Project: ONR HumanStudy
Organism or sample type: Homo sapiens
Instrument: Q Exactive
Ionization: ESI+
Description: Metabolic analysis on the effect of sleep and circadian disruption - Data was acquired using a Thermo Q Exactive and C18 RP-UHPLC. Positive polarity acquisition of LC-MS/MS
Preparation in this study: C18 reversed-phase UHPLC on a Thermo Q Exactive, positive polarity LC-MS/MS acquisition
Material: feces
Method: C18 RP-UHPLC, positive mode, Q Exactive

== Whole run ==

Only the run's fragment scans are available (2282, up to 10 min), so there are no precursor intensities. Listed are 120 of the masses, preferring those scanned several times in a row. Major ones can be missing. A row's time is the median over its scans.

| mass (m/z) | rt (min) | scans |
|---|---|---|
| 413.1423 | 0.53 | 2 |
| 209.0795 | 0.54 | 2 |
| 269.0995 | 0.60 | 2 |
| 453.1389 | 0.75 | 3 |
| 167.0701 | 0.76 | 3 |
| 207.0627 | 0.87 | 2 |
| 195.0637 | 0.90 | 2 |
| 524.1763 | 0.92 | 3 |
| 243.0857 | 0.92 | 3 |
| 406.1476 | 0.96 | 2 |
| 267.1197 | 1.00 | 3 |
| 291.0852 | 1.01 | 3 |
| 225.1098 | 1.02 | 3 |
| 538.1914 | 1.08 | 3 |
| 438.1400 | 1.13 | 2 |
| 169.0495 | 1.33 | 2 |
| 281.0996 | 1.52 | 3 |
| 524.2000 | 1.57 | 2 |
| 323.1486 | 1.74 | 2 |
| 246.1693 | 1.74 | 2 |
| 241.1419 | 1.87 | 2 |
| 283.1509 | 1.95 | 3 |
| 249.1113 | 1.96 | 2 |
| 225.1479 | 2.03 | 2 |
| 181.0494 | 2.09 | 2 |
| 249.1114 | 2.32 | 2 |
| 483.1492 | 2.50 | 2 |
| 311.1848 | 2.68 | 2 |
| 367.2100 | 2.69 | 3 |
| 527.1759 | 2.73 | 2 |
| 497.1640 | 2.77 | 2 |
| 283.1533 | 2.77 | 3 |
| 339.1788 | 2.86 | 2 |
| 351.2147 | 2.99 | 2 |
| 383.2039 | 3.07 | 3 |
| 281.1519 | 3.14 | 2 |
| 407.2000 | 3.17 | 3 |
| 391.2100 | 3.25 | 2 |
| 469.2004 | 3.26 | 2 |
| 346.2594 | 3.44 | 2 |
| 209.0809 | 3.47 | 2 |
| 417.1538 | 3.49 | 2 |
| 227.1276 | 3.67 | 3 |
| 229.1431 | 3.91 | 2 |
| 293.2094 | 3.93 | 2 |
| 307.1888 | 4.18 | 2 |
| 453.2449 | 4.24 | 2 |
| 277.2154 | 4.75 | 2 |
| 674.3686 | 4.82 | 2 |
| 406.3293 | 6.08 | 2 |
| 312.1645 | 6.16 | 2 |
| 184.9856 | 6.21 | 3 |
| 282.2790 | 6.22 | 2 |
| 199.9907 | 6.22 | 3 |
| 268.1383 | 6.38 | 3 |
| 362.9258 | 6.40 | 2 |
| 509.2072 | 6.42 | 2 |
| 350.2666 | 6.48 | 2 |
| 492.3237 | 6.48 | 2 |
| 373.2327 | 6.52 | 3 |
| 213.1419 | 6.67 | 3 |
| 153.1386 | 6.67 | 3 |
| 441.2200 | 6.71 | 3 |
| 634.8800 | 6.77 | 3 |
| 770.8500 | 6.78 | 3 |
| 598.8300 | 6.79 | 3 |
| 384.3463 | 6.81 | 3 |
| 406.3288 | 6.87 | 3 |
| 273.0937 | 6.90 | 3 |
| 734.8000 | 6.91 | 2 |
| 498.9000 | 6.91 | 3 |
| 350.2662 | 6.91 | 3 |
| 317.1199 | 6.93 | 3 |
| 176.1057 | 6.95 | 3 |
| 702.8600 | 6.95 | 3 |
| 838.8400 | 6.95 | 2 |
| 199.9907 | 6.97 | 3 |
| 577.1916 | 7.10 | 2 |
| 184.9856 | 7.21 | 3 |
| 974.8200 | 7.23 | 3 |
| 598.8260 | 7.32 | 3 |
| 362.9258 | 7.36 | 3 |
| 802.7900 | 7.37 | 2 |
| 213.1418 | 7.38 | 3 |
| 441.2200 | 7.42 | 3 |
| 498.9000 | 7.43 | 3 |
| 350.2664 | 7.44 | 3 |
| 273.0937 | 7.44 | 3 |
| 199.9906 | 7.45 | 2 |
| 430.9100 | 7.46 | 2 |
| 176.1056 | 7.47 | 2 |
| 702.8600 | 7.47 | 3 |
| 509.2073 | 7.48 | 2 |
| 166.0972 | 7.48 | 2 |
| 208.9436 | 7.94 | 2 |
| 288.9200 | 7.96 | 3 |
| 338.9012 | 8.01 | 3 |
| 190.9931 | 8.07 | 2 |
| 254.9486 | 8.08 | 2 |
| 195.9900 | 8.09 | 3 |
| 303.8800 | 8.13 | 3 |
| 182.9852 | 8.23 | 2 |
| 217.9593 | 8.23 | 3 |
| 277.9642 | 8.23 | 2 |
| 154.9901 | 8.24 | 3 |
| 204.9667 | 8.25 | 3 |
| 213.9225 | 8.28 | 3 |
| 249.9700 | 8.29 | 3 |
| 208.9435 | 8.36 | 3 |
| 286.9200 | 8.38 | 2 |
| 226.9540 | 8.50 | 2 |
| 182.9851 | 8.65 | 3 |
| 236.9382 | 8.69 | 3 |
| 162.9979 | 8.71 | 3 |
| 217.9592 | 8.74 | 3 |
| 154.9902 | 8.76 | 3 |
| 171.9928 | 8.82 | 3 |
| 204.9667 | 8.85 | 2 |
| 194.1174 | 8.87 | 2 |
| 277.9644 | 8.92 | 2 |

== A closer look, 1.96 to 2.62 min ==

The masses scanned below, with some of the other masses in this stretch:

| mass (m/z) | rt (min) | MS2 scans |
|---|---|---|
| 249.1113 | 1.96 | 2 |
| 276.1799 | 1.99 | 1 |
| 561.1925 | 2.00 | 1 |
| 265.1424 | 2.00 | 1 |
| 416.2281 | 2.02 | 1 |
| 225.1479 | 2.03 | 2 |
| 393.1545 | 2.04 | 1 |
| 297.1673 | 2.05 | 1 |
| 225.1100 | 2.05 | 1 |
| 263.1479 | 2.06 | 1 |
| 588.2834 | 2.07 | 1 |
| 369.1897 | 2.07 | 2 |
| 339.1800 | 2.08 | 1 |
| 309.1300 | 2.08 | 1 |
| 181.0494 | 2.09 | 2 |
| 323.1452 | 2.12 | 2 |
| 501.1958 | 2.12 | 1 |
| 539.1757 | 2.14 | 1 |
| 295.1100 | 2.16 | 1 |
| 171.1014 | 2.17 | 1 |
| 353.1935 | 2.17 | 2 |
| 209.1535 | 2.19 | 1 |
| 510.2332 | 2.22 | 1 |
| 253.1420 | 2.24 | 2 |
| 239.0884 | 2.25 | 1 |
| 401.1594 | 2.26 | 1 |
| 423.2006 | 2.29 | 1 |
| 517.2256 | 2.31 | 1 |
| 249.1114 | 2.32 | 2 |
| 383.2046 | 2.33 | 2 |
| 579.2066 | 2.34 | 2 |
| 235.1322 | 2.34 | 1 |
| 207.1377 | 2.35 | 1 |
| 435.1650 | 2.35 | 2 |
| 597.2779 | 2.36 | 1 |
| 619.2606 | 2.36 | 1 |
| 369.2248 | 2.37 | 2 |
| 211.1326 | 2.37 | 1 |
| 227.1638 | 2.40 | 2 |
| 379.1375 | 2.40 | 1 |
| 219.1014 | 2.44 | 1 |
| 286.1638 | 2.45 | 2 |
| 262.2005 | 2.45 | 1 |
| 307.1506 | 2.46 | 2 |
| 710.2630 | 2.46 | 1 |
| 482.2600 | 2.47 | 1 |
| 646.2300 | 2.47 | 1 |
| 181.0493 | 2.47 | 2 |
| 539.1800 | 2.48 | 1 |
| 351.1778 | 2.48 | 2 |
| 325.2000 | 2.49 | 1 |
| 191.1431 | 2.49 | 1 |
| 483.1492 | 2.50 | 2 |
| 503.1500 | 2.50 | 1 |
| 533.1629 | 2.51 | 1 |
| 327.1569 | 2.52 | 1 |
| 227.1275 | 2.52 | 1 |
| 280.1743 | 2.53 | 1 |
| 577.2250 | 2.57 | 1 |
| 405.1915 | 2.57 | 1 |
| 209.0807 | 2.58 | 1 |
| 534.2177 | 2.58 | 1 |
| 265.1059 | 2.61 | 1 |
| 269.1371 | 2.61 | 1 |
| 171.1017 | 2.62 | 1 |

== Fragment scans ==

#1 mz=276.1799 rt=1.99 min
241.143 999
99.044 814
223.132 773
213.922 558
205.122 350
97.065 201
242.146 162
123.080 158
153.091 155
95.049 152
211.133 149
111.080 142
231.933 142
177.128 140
Assigned product ions: 241.143 C13H21O4+, 223.132 C13H19O3+, 205.122 C13H17O2+, 99.044 C5H7O2+, 97.065 C6H9O+, 95.049 C6H7O+. C13H26NO5+; most likely C13H22O5 as [M+NH4]+. No structure assigned. Estimated probability 0.94.

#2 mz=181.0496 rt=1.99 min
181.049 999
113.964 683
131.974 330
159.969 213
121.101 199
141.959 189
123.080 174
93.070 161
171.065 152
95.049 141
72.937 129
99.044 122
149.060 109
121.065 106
Neutral losses: C3H2O3 to 95.049. Peaks explained: 95.049 C6H7O+, 93.070 C7H9+. Ion formula C9H9O4+; adduct and structure open. Some main peaks are unassigned, so the spectrum may be mixed.

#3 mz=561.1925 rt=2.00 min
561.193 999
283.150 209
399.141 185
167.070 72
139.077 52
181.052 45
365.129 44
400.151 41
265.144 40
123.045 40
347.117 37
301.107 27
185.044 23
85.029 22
Peaks explained: 347.117 C11H23O12+, 283.150 C13H24NaO5+, 265.144 C15H21O4+, 167.070 C9H11O3+. C26H34NaO12+; most likely C26H34O12 as [M+Na]+. No structure assigned. Estimated probability 0.92.

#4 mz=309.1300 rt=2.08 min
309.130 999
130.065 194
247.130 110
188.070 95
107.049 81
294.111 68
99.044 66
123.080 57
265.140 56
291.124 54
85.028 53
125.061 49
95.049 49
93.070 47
Neutral losses: CO2 to 265.140. Small ions: 130.065 C9H8N+, 93.070 C7H9+, 85.028 C4H5O2+. Commonly read as 130.065 (indole methylene), though other structures fit.

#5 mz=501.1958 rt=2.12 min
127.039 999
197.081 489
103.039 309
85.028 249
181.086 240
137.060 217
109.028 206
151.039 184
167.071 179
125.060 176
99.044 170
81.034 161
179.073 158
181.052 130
Small ions: 103.039 C4H7O3+, 85.028 C4H5O2+.

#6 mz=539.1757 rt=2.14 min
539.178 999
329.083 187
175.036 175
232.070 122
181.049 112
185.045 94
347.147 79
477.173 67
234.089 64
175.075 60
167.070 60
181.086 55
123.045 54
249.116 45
Unassigned.

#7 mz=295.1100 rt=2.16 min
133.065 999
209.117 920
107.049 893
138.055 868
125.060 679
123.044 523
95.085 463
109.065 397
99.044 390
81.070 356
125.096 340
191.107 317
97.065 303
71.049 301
Small ions: 95.085 C7H11+, 81.070 C6H9+. Ranked ion formulas (unconfirmed): C14H19N2O3S+ 0.38.

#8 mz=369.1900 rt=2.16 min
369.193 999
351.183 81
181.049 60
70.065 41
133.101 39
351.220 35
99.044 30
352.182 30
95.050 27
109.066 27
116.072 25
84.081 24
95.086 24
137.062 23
Tentative composition C20H25N4O3+. Another ion of the same compound would help confirm this. Estimated probability 0.53.

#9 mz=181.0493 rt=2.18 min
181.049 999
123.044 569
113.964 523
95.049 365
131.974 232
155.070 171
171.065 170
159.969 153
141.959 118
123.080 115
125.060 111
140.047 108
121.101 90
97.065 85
Neutral losses: C3H2O3 to 95.049. Ion formula C9H9O4+; adduct and structure open. A better scan would help confirm this.

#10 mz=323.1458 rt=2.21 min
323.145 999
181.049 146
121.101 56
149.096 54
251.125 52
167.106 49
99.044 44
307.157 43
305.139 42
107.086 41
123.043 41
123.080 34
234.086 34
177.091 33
Small ions: 121.101 C9H13+, 107.086 C8H11+.

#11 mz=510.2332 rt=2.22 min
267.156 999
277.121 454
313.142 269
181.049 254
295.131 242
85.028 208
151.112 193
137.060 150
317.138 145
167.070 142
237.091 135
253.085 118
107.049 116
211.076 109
Assigned ions: 313.142 C19H21O4+, 277.121 C19H17O2+. C25H36NO10+; most likely C25H32O10 as [M+NH4]+. No structure assigned. Estimated probability 0.94.

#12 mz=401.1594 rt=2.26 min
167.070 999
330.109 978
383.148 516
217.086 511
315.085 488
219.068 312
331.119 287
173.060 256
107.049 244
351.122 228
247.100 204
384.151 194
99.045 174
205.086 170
Neutral losses: H2O to 383.148. Fragments: 383.148 C22H23O6+, 167.070 C9H11O3+. [M+H-H2O]+ of C22H26O8, probably syringaresinol, COc1cc(C2OCC3C(c4cc(OC)c(O)c(OC)c4)OCC23)cc(OC)c1O. Estimated probability 0.88.
Ranked candidates for C22H26O8 [M+H-H2O]+:
syringaresinol, COc1cc(C2OCC3C(c4cc(OC)c(O)c(OC)c4)OCC23)cc(OC)c1O: 0.88
none of these: 0.12

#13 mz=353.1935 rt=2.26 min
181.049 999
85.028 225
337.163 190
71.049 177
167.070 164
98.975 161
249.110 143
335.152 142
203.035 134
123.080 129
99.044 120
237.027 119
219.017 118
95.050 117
Small ions: 95.050 C6H7O+, 85.028 C4H5O2+.

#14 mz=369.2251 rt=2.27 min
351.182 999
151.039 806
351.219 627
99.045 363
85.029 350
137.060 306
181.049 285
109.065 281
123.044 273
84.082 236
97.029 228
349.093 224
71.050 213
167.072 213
Small ions: 99.045 C5H7O2+, 97.029 C5H5O2+, 85.029 C4H5O2+, 84.082 C5H10N+, 71.050 C4H7O+. Commonly read as 84.082 (lysine or pipecolate immonium), though other structures fit.

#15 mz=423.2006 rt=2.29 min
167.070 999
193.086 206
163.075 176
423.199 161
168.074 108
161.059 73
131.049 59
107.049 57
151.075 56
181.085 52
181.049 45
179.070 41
Peaks explained: 193.086 C11H13O3+, 167.070 C9H11O3+, 163.075 C10H11O2+, 161.059 C10H9O2+, 131.049 C9H7O+, 107.049 C7H7O+. Tentatively 5,5'-Dimethoxysecoisolariciresinol, COc1cc(CC(CO)C(CO)Cc2cc(OC)c(O)c(OC)c2)cc(OC)c1O (C22H30O8, [M+H]+). Estimated probability 0.55. Likely class: Dibenzylbutane lignans.
Ranked candidates for C22H30O8 [M+H]+:
5,5'-Dimethoxysecoisolariciresinol, COc1cc(CC(CO)C(CO)Cc2cc(OC)c(O)c(OC)c2)cc(OC)c1O: 0.55
COc1cc(CC(O)C(O)CC(O)CCc2cc(OC)c(O)c(OC)c2)ccc1O: 0.04
none of these: 0.41

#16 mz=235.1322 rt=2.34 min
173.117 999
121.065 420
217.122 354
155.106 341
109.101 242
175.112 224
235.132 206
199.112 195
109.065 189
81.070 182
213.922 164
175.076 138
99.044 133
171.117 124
Neutral losses: H2O to 217.122, 2 H2O to 199.112, C2H4O2 to 175.112, CH2O2 + H2O to 171.117. Fragment formulas: 217.122 C14H17O2+, 155.106 C9H15O2+, 121.065 C8H9O+. Ion formula C14H19O3+; adduct and structure open. Estimated probability 1.00.

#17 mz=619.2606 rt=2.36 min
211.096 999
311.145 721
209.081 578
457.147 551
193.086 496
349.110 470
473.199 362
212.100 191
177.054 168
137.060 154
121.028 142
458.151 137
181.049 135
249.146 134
C26H44NaO15+; most likely C26H44O15 as [M+Na]+. No structure assigned. Another ion of the same compound would help confirm this. Estimated probability 0.88.

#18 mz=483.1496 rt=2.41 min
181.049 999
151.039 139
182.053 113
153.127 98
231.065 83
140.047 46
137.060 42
Peaks explained: 231.065 C13H11O4+, 181.049 C9H9O4+, 153.127 C10H17O+, 151.039 C8H7O3+. C22H27O12+; most likely C22H26O12 as [M+H]+. No structure assigned. Estimated probability 1.00. Likely class: Tannins.
Ranked candidates for C22H26O12 [M+H]+:
COc1cc(OC2OC(COC(=O)c3cc(OC)c(O)c(OC)c3)C(O)C(O)C2O)ccc1O: 0.13
4-Hydroxy-2-methoxyphenol 1-O-(6-O-syringoyl)glucoside, COc1cc(O)ccc1OC1OC(COC(=O)c2cc(OC)c(O)c(OC)c2)C(O)C(O)C1O: 0.07
none of these: 0.80

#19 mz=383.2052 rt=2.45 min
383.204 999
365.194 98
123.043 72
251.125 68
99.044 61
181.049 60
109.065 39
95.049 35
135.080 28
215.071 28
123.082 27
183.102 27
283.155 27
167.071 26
Neutral losses: H2O to 365.194.

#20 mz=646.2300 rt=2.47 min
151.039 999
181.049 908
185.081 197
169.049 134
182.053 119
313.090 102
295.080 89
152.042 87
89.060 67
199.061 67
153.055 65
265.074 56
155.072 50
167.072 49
Fragments: 185.081 C9H13O4+, 181.049 C9H9O4+, 169.049 C8H9O4+, 151.039 C8H7O3+. C28H40NO16+; most likely C28H36O16 as [M+NH4]+. No structure assigned. Estimated probability 0.90. Likely class: Tannins.
Ranked candidates for C28H36O16 [M+NH4]+:
COc1cc(C(=O)OCC2(O)COC(OCC3OC(Oc4cc(OC)c(OC)c(OC)c4)C(O)C(O)C3O)C2O)ccc1O: 0.38
COc1cc(C(=O)OCC2(O)COC(OC3C(Oc4cc(OC)c(OC)c(OC)c4)OC(CO)C(O)C3O)C2O)ccc1O: 0.14
none of these: 0.48

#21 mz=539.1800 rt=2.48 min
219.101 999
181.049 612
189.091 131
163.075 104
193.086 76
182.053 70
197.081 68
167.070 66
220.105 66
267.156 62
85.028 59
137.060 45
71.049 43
C25H31O13+; most likely C25H30O13 as [M+H]+. No structure assigned. A better scan would help confirm this. Estimated probability 0.77.

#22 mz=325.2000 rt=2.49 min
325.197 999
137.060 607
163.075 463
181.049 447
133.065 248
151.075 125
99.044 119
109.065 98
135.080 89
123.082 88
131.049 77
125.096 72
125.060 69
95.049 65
Ranked ion formulas (unconfirmed): C18H29O5+ 0.44.

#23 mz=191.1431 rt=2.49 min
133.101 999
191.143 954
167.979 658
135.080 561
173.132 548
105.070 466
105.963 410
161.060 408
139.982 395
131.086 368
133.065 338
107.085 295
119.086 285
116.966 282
Assigned product ions: 135.080 C9H11O+, 133.101 C10H13+. Ion formula C13H19O+; adduct and structure open. Estimated probability 1.00.

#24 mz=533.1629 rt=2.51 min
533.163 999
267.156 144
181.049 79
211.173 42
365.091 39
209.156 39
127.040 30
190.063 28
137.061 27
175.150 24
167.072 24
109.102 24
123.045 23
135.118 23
Fragments: 267.156 C13H24NaO4+, 181.049 C9H9O4+. C24H30NaO12+; most likely C24H30O12 as [M+Na]+. No structure assigned. Estimated probability 0.95. Likely class: Tannins.

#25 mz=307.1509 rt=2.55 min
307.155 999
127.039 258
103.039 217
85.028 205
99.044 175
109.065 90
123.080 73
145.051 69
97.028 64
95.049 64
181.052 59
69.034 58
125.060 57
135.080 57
Small ions: 103.039 C4H7O3+, 85.028 C4H5O2+.

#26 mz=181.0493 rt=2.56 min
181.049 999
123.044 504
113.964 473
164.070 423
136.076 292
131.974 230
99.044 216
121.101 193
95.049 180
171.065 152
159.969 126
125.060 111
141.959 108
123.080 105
Neutral losses: C3H2O3 to 95.049. Assigned ions: 123.044 C7H7O2+, 99.044 C5H7O2+. Ion formula C9H9O4+; adduct and structure open. Possibly formed in the source.

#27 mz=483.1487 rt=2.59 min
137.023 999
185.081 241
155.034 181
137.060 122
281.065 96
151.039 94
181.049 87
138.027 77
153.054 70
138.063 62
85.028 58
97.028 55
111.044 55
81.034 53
Assigned ions: 185.081 C9H13O4+, 155.034 C7H7O4+, 137.023 C7H5O3+. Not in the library, but it fragments like [(2R,3S,4S,5R,6S)-6-(3,4-dihydroxybenzoyl)oxy-3,4,5-trihydroxyoxan-2-yl]methyl 3,4-dihydroxybenzoate (O=C(OCC1OC(OC(=O)c2ccc(O)c(O)c2)C(O)C(O)C1O)c1ccc(O)c(O)c1) offset by +30.0470 = +C2H6. So [M+H]+ of C22H26O12. Treat the relationship as a lead only.

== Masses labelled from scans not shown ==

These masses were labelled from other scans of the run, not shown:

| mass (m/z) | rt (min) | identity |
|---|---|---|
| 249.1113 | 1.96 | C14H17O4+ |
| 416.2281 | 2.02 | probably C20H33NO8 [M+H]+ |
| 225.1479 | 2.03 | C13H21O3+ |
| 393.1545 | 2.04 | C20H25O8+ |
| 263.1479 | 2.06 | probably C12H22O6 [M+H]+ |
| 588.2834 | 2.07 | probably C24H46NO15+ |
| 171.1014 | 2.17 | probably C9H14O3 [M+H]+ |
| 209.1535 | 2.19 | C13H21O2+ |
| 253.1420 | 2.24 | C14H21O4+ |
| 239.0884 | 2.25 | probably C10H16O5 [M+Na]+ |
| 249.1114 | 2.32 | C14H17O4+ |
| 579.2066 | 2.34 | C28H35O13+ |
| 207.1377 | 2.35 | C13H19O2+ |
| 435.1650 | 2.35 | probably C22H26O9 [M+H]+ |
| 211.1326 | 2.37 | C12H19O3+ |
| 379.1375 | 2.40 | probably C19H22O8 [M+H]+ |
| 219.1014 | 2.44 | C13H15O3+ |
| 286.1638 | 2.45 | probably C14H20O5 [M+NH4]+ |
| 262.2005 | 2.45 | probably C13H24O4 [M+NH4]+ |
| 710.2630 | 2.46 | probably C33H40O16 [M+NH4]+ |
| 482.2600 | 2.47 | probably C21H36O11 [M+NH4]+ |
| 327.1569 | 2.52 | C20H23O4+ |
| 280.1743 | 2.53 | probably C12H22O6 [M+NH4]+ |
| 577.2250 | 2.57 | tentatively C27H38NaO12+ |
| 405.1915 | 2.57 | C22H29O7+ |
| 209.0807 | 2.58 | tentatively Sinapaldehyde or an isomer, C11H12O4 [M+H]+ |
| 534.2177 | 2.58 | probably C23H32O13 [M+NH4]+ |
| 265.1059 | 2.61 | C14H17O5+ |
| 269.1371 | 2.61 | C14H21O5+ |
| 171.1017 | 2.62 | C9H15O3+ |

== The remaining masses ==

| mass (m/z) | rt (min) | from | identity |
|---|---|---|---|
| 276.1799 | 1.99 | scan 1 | probably C13H22O5 [M+NH4]+ |
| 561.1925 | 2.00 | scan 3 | probably C26H34O12 [M+Na]+ |
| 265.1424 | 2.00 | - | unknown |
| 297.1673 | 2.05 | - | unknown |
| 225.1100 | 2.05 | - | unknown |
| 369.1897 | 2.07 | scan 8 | tentatively C20H25N4O3+ |
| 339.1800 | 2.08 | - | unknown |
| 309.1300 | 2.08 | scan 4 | unknown |
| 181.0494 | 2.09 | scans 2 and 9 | probably C9H9O4+ (the spectrum may be mixed) |
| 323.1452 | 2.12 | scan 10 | unknown |
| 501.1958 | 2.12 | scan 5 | unknown |
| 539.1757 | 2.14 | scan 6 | unknown |
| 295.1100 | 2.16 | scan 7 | unknown |
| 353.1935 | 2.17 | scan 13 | unknown |
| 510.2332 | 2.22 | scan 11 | probably C25H32O10 [M+NH4]+ |
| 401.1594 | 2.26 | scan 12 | likely syringaresinol, C22H26O8 [M+H-H2O]+ |
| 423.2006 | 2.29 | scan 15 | tentatively 5,5'-Dimethoxysecoisolariciresinol, C22H30O8 [M+H]+ |
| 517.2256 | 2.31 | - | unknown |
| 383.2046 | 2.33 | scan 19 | unknown |
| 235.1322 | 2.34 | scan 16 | C14H19O3+ |
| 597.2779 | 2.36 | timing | probably [M+H]+ of the molecule that gives 619.2606 (C26H44O15) |
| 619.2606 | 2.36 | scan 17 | probably C26H44O15 [M+Na]+ |
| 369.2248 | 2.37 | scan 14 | unknown |
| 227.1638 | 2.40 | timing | probably [M+H-H2O]+ of the molecule that gives 262.2005 (C13H24O4) |
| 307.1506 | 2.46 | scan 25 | unknown |
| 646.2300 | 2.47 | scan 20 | probably C28H36O16 [M+NH4]+ |
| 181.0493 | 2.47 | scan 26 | probably C9H9O4+ |
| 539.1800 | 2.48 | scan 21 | probably C25H30O13 [M+H]+ |
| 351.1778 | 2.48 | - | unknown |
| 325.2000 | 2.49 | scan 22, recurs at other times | unknown (perhaps background, or a peak's tail) |
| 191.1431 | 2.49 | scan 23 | C13H19O+ |
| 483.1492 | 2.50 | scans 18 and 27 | probably C22H26O12 [M+H]+ |
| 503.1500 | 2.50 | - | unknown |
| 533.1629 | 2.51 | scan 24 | probably C24H30O12 [M+Na]+ |
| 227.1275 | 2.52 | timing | probably [M+H-2H2O]+ of the molecule that gives 280.1743 (C12H22O6) |

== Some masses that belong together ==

- At 2.36 min, 2 masses probably come from one molecule, C26H44O15: 619.2606 [M+Na]+ and 597.2779 [M+H]+.
- At 2.45 min, 2 masses probably come from one molecule, C13H24O4: 262.2005 [M+NH4]+ and 227.1638 [M+H-H2O]+.
- At 2.53 min, 2 masses probably come from one molecule, C12H22O6: 280.1743 [M+NH4]+ and 227.1275 [M+H-2H2O]+.